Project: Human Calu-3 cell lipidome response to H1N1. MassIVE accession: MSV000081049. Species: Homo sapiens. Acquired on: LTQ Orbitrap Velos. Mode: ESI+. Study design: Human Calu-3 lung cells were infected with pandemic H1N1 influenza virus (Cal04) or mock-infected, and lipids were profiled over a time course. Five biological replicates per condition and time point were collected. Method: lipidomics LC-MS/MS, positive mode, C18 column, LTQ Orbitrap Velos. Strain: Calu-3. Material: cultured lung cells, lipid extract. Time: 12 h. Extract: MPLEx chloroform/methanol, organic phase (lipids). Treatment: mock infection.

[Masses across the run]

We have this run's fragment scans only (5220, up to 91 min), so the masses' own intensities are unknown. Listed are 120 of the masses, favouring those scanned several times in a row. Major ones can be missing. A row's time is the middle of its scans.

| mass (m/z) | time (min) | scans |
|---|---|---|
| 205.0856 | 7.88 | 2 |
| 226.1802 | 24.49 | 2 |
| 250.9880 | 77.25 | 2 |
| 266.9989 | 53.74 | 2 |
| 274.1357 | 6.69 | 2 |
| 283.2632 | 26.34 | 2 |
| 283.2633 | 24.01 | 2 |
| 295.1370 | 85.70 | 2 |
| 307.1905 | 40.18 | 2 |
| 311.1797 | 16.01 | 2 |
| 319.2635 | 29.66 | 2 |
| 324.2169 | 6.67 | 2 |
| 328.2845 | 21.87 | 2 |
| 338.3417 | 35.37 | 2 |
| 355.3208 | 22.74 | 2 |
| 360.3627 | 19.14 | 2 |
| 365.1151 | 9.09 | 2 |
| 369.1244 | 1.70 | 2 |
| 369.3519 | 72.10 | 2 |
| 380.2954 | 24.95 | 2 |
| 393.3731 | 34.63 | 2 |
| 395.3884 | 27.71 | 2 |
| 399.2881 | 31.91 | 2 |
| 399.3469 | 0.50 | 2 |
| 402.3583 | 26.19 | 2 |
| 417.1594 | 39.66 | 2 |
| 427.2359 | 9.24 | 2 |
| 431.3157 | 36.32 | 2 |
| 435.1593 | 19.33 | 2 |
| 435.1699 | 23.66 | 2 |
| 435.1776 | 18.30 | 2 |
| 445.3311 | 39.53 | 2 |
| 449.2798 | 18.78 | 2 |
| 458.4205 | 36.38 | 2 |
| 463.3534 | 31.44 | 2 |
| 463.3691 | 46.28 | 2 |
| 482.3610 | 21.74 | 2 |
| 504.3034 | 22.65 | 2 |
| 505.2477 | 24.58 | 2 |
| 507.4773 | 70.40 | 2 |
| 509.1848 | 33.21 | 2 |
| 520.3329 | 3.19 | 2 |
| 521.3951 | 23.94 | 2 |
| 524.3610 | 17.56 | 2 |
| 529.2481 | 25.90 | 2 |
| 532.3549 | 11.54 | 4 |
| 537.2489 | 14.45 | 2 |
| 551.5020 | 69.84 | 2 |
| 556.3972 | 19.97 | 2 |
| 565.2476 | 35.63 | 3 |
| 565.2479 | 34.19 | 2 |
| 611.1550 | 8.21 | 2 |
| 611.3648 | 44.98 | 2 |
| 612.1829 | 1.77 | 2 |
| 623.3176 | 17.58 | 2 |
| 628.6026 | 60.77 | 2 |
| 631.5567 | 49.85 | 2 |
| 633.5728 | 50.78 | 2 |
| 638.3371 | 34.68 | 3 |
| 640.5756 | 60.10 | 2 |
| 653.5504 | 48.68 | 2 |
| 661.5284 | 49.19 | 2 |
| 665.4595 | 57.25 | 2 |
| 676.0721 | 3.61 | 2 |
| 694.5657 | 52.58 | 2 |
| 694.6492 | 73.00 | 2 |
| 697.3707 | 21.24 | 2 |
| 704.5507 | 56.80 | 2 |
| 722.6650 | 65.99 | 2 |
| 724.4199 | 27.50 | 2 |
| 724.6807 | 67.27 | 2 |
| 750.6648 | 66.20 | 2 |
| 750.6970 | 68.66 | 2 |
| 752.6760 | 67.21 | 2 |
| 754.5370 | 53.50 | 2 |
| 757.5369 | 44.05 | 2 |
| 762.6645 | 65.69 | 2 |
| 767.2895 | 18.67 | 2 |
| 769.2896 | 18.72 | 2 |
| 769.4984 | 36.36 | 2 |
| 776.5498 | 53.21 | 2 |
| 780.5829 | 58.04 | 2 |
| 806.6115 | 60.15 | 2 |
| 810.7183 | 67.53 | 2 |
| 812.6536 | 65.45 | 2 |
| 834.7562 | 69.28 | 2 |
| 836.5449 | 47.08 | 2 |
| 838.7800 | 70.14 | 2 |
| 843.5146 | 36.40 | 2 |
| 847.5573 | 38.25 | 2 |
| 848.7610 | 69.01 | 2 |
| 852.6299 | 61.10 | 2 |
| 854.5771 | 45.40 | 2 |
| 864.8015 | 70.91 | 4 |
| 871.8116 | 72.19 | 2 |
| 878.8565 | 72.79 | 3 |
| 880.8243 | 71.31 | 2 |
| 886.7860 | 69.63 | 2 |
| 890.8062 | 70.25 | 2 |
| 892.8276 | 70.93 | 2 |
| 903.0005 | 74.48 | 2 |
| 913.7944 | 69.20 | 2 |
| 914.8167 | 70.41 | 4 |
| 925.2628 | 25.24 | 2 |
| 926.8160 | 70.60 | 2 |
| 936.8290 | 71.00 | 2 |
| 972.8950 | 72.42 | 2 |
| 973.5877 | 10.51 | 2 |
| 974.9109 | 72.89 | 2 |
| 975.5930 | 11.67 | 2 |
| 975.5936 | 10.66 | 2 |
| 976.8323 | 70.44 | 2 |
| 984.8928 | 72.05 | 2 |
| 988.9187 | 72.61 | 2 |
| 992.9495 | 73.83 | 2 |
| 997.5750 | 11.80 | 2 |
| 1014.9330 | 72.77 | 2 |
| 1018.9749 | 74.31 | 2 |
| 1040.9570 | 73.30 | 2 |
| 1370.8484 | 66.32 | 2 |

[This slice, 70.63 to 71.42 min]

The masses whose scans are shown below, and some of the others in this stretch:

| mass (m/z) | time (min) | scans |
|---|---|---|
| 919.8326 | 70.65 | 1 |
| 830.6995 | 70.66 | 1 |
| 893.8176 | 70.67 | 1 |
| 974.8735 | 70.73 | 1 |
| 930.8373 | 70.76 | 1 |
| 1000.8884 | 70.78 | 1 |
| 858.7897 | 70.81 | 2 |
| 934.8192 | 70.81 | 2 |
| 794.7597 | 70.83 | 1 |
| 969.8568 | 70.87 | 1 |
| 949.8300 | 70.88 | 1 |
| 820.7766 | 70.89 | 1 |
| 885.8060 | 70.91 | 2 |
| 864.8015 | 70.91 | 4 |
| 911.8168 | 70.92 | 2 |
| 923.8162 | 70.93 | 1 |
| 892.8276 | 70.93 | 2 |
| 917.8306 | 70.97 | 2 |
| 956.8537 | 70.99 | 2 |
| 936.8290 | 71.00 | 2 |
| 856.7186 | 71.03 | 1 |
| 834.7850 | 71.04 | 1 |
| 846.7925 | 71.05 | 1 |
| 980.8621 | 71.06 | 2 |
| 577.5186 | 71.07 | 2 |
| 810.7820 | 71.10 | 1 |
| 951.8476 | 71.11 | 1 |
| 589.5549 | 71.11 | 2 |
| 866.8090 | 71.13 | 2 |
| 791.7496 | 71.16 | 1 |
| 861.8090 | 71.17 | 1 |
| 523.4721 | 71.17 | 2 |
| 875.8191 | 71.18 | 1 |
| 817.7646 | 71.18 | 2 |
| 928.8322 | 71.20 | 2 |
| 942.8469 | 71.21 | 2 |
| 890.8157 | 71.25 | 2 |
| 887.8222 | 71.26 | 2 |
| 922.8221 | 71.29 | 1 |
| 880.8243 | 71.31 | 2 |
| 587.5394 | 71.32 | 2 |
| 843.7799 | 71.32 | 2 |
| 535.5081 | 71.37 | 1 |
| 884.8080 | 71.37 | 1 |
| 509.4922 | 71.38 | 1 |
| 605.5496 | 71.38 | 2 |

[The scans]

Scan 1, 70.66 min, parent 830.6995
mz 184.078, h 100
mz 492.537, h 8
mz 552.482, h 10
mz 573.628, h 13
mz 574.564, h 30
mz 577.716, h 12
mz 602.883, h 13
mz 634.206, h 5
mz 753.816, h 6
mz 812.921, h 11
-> Ion formula probably C48H97NO7P+.

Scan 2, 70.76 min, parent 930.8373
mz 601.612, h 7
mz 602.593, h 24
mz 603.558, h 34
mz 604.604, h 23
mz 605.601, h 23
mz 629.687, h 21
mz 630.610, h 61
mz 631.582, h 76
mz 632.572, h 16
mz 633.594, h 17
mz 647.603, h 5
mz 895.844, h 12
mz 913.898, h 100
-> Ion formula probably C59H110NO6+. The selected precursor is its M+2 isotope peak.

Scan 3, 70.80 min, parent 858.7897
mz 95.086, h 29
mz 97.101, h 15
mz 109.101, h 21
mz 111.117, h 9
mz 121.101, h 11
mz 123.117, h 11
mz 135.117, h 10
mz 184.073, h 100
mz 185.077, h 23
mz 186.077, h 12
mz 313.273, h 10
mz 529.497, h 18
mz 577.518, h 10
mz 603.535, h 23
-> Small ions: 135.117 C10H15+, 123.117 C9H15+, 121.101 C9H13+, 111.117 C8H15+, 109.101 C8H13+, 97.101 C7H13+, 95.086 C7H11+.

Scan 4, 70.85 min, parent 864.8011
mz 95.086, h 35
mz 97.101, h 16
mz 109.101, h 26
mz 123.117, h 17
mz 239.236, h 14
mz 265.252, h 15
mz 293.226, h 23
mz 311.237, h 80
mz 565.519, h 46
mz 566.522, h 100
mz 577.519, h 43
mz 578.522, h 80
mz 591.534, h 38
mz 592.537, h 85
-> Lipid: TG 51:1 (C54H102O6, [M+NH4]+).
Fragment ions: m/z 95.086 C7H11+ | m/z 97.101 C7H13+ | m/z 109.101 C8H13+ | m/z 123.117 C9H15+ | m/z 239.236 C16H31O+ | m/z 265.252 C18H33O+ | m/z 293.226 C22H29+ | m/z 311.237 C22H31O+ | m/z 565.519 C36H69O4+ | m/z 577.519 C37H69O4+ | m/z 591.534 C38H71O4+

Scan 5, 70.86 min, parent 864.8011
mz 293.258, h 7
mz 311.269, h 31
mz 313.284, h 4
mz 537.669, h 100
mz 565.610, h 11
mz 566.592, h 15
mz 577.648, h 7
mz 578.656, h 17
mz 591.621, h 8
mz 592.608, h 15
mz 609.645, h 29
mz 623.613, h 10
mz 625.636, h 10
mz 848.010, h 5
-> Ion formula probably C54H106NO6+. Some main peaks are unassigned, so the spectrum may be mixed.

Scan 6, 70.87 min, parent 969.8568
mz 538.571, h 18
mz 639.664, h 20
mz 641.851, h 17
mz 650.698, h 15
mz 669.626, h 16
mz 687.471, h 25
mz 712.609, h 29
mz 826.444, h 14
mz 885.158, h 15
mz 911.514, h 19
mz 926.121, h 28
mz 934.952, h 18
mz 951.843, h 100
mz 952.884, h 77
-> Ion formula probably C61H113N2O6+. This ion alone may not settle the call.

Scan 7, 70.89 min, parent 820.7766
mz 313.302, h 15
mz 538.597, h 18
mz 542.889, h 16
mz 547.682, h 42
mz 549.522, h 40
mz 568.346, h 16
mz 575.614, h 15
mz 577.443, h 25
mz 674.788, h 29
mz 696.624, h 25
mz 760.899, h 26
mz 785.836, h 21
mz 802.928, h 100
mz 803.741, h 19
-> Ion formula probably C52H102NO5+. A better scan would help confirm this.

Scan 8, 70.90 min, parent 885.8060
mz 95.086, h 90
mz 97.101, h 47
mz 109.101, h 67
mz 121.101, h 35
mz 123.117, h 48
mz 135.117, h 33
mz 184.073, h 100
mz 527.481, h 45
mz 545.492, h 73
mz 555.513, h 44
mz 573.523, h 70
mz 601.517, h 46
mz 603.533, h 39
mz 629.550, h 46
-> Small ions: 135.117 C10H15+, 123.117 C9H15+, 121.101 C9H13+, 109.101 C8H13+, 97.101 C7H13+, 95.086 C7H11+.

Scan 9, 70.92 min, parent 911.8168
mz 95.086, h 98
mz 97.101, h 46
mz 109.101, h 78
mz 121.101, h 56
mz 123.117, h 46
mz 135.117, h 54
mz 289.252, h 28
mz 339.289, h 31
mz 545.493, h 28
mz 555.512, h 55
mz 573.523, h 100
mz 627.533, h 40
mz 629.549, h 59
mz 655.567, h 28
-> Small ions: 135.117 C10H15+, 123.117 C9H15+, 121.101 C9H13+, 109.101 C8H13+, 97.101 C7H13+, 95.086 C7H11+.

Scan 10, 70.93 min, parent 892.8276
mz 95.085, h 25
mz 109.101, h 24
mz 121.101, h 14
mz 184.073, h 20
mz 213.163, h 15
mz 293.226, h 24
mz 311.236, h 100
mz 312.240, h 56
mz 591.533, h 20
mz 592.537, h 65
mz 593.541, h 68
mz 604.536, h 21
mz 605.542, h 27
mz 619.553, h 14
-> Small ions: 121.101 C9H13+, 109.101 C8H13+, 95.085 C7H11+.

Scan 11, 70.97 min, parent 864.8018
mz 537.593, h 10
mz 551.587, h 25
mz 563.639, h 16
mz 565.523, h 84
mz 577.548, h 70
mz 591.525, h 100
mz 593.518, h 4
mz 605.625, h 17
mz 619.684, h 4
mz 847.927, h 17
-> Ion formula probably C54H106NO6+. A better scan would help confirm this.

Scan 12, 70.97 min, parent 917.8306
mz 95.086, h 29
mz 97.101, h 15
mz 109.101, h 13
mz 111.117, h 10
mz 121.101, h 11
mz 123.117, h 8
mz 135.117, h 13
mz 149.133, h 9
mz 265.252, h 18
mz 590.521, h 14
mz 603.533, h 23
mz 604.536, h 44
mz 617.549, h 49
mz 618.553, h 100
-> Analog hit: TG 53:3 | [M+NH4]+ | delta +29.0265 | +CH3N. 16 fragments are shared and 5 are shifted. That gives C57H105NO6 ([M+NH4]+). The scaffold is a hypothesis.
Fragment ions: m/z 95.086 C7H11+ | m/z 97.101 C7H13+ | m/z 109.101 C8H13+ | m/z 111.117 C8H15+ | m/z 121.101 C9H13+ | m/z 123.117 C9H15+ | m/z 135.117 C10H15+ | m/z 149.133 C11H17+ | m/z 265.252 C18H33O+ | m/z 603.533 C39H71O4+ | m/z 617.549 C40H73O4+

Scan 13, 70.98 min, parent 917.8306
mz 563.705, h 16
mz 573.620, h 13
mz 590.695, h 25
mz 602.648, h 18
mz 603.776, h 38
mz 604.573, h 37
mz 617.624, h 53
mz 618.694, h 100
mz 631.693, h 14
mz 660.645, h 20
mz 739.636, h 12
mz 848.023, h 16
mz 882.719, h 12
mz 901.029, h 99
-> Ion formula probably C57H109N2O6+. This ion alone may not settle the call.

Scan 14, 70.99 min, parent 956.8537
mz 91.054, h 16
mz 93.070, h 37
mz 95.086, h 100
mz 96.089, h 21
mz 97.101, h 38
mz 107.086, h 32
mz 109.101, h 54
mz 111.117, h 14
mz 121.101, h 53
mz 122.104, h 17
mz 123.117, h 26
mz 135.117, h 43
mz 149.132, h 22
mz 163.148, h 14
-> Ion formula probably C61H112NO6+.

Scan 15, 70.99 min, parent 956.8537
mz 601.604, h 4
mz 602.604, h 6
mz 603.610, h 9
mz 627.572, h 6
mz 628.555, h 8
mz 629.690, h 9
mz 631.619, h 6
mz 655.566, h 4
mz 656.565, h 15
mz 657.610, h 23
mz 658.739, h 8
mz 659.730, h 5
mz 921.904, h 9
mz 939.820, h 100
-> Ion formula probably C61H112NO6+. The selected precursor is its M+2 isotope peak. (p = 0.62)

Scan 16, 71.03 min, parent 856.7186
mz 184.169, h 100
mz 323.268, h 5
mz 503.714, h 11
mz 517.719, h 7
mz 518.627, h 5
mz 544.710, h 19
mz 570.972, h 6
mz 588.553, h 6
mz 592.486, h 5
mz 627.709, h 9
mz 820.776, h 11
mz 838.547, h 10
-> Ion formula probably C50H99NO7P+. A better scan would help confirm this. (p = 0.69).
Fragment ions: m/z 184.169 C11H22NO+

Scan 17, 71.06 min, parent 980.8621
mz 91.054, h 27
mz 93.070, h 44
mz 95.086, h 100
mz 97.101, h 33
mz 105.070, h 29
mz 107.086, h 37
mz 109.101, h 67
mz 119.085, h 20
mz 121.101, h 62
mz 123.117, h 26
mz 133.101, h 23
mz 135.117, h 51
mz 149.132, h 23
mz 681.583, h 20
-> Lipid: TG 60:6 (C63H110O6, [M+NH4]+).
Fragment ions: m/z 91.054 C7H7+ | m/z 93.070 C7H9+ | m/z 95.086 C7H11+ | m/z 97.101 C7H13+ | m/z 105.070 C8H9+ | m/z 107.086 C8H11+ | m/z 109.101 C8H13+ | m/z 119.085 C9H11+ | m/z 121.101 C9H13+ | m/z 123.117 C9H15+ | m/z 133.101 C10H13+ | m/z 135.117 C10H15+ | m/z 149.132 C11H17+ | m/z 681.583 C45H77O4+

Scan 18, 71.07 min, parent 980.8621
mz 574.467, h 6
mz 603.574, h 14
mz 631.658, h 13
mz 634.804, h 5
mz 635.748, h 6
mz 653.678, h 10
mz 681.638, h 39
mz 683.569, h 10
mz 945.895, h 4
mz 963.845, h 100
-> Ion formula probably C63H114NO6+.

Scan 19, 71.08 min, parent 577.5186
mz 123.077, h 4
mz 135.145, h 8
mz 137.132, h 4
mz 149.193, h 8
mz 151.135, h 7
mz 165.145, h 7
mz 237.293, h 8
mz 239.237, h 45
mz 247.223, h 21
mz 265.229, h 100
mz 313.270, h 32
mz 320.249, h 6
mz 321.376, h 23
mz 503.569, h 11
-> Ion formula probably C37H69O4+.

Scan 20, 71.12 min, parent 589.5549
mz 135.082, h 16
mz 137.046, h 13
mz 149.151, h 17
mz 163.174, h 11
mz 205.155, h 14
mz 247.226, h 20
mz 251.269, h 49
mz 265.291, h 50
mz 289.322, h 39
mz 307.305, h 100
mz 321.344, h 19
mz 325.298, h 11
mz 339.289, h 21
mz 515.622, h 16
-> Ion formula probably C39H73O3+.

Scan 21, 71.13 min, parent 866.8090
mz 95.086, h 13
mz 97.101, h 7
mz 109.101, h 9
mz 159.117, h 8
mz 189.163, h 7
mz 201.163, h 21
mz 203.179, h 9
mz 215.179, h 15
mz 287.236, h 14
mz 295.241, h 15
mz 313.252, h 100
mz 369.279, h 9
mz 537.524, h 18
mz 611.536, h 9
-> Small ions: 159.117 C12H15+, 109.101 C8H13+, 97.101 C7H13+, 95.086 C7H11+.

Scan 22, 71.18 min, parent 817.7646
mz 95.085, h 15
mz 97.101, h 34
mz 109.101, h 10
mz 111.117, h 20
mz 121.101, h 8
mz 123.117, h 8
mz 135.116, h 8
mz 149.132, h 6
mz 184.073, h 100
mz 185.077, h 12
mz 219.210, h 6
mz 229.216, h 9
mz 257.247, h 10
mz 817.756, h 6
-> Small ions: 149.132 C11H17+, 135.116 C10H15+, 123.117 C9H15+, 121.101 C9H13+, 111.117 C8H15+, 109.101 C8H13+, 97.101 C7H13+, 95.085 C7H11+.

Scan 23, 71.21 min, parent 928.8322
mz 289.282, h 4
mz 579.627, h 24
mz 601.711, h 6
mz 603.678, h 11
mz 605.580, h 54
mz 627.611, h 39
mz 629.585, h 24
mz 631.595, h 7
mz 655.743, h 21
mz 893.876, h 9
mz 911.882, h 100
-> Ion formula probably C59H110NO6+.

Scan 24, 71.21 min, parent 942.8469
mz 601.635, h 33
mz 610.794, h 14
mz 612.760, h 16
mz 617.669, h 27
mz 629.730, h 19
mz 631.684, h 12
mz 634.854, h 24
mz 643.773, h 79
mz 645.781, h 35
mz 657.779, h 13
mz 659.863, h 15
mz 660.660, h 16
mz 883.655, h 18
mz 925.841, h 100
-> Composition C60H112NO6+; not identified further.

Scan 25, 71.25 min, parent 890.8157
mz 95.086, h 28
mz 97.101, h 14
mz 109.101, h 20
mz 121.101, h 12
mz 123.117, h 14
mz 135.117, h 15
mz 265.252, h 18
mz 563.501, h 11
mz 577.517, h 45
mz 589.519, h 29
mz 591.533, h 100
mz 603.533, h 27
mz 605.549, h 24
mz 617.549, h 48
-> triacylglycerol; TG 53:2; C56H104O6; [M+NH4]+. Sum composition; the individual chains are not resolved.
Fragment ions: m/z 95.086 C7H11+ | m/z 97.101 C7H13+ | m/z 109.101 C8H13+ | m/z 121.101 C9H13+ | m/z 123.117 C9H15+ | m/z 135.117 C10H15+ | m/z 265.252 C18H33O+ | m/z 563.501 C36H67O4+ | m/z 577.517 C37H69O4+ | m/z 589.519 C38H69O4+ | m/z 591.533 C38H71O4+ | m/z 603.533 C39H71O4+ | m/z 605.549 C39H73O4+ | m/z 617.549 C40H73O4+

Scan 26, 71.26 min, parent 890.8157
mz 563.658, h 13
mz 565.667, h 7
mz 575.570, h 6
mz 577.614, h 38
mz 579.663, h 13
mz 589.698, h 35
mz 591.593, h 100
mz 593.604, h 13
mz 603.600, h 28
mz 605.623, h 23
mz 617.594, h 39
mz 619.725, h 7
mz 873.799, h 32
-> Ion formula probably C56H108NO6+.

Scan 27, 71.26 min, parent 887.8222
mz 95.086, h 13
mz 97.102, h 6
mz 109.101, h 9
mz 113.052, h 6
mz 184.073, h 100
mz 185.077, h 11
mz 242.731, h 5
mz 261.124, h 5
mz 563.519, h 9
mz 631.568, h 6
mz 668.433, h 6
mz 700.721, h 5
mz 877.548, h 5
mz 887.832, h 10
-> Small ions: 109.101 C8H13+, 97.102 C7H13+, 95.086 C7H11+.

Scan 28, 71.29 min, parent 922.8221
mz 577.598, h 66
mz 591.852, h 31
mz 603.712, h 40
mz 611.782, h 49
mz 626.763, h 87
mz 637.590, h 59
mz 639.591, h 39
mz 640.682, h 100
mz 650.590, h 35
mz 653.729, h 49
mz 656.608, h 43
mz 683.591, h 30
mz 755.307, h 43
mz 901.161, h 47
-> Ion formula probably C60H108NO5+.

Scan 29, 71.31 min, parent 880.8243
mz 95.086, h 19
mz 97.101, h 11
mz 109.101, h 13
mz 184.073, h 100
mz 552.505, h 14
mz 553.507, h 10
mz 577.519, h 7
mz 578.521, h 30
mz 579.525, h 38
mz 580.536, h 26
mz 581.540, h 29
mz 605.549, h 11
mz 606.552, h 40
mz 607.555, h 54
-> Small ions: 109.101 C8H13+, 97.101 C7H13+, 95.086 C7H11+.

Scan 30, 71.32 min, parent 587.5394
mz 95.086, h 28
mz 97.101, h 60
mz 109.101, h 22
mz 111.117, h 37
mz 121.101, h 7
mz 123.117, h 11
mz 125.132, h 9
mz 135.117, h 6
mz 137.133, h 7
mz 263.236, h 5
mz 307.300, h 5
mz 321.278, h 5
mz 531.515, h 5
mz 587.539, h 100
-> Ion formula probably C39H71O3+.
Fragment ions: m/z 95.086 C7H11+ | m/z 97.101 C7H13+ | m/z 109.101 C8H13+ | m/z 111.117 C8H15+ | m/z 121.101 C9H13+ | m/z 123.117 C9H15+ | m/z 125.132 C9H17+ | m/z 135.117 C10H15+ | m/z 137.133 C10H17+ | m/z 263.236 C18H31O+ | m/z 307.300 C21H39O+ | m/z 321.278 C21H37O2+ | m/z 531.515 C36H67O2+ (loss of C3H4O) | m/z 587.539 precursor

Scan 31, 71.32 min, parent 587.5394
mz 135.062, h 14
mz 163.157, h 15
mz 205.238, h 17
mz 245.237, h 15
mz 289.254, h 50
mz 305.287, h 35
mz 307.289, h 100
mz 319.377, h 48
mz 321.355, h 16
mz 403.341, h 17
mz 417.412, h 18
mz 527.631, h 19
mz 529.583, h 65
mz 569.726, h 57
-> Ion formula probably C39H71O3+. This ion alone may not settle the call. Some main peaks are unassigned, so the spectrum may be mixed.

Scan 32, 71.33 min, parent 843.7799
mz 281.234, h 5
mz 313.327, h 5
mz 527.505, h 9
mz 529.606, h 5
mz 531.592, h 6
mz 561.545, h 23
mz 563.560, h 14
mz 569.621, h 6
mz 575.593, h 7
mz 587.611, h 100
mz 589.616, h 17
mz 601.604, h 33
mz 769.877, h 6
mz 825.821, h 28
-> Ion formula probably C55H103O5+.

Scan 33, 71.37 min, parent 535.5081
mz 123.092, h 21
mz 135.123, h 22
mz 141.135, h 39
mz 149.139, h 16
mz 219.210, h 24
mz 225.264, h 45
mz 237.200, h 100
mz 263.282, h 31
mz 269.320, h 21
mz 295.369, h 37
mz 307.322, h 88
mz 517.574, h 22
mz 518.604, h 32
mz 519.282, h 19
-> Small ions: 149.139 C5H17N4O+.

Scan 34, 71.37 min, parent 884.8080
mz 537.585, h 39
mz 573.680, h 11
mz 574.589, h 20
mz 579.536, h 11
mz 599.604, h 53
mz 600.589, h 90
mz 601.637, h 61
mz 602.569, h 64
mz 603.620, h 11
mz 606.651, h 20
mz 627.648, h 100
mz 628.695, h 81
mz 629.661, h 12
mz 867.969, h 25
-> Ion formula probably C57H106NO5+. A better scan would help confirm this.

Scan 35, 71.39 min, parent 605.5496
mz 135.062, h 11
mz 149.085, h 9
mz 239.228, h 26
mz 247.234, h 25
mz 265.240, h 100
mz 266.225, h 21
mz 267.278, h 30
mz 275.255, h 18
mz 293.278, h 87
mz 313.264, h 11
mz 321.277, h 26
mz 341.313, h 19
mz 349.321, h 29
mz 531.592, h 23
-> Composition C39H73O4+; not identified further. A better scan would help confirm this.

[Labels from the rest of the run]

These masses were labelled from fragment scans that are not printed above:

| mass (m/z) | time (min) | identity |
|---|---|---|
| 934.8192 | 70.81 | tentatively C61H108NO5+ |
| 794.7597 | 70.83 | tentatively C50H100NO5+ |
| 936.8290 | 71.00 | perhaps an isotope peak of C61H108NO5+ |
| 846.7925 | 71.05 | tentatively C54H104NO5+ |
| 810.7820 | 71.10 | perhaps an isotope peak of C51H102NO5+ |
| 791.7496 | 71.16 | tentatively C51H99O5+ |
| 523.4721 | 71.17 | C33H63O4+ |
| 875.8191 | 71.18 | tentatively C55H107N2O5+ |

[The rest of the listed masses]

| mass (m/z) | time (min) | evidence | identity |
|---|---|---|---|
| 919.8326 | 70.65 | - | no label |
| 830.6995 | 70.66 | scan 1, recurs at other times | tentatively C48H97NO7P+ (perhaps background, or a peak's tail) |
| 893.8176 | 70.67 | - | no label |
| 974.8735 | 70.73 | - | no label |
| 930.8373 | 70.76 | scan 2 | perhaps an isotope peak of C59H110NO6+ |
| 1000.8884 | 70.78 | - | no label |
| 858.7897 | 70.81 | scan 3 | no label |
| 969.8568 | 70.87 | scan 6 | tentatively C61H113N2O6+ |
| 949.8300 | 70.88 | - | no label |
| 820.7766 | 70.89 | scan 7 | tentatively C52H102NO5+ |
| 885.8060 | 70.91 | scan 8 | no label |
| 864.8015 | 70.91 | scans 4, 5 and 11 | TG 51:1, C54H102O6 [M+NH4]+ |
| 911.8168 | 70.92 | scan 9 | no label |
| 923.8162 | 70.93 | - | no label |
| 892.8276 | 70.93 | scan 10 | no label |
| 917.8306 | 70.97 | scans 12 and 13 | probably C57H105NO6 [M+NH4]+ |
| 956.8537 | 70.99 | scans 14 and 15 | perhaps an isotope peak of C61H112NO6+ |
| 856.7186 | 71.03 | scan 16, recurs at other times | tentatively C50H99NO7P+ (perhaps background, or a peak's tail) |
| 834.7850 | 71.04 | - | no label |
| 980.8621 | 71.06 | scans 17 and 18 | TG 60:6, C63H110O6 [M+NH4]+ |
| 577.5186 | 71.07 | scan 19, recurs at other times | tentatively C37H69O4+ (perhaps background, or a peak's tail) |
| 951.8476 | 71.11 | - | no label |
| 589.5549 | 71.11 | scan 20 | tentatively C39H73O3+ |
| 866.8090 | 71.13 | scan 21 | no label |
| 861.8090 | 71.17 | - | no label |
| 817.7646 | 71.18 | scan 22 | no label |
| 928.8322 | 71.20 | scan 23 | tentatively C59H110NO6+ |
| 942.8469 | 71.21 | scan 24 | probably C60H112NO6+ |
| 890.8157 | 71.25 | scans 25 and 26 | TG 53:2, C56H104O6 [M+NH4]+ |
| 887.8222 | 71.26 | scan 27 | no label |
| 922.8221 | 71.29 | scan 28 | tentatively C60H108NO5+ |
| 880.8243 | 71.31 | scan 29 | no label |
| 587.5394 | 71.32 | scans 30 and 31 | tentatively C39H71O3+ |
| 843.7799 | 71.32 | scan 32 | tentatively C55H103O5+ |
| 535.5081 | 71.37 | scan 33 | no label |
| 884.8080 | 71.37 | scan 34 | tentatively C57H106NO5+ |
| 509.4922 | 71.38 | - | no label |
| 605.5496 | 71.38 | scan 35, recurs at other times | probably C39H73O4+ (perhaps background, or a peak's tail) |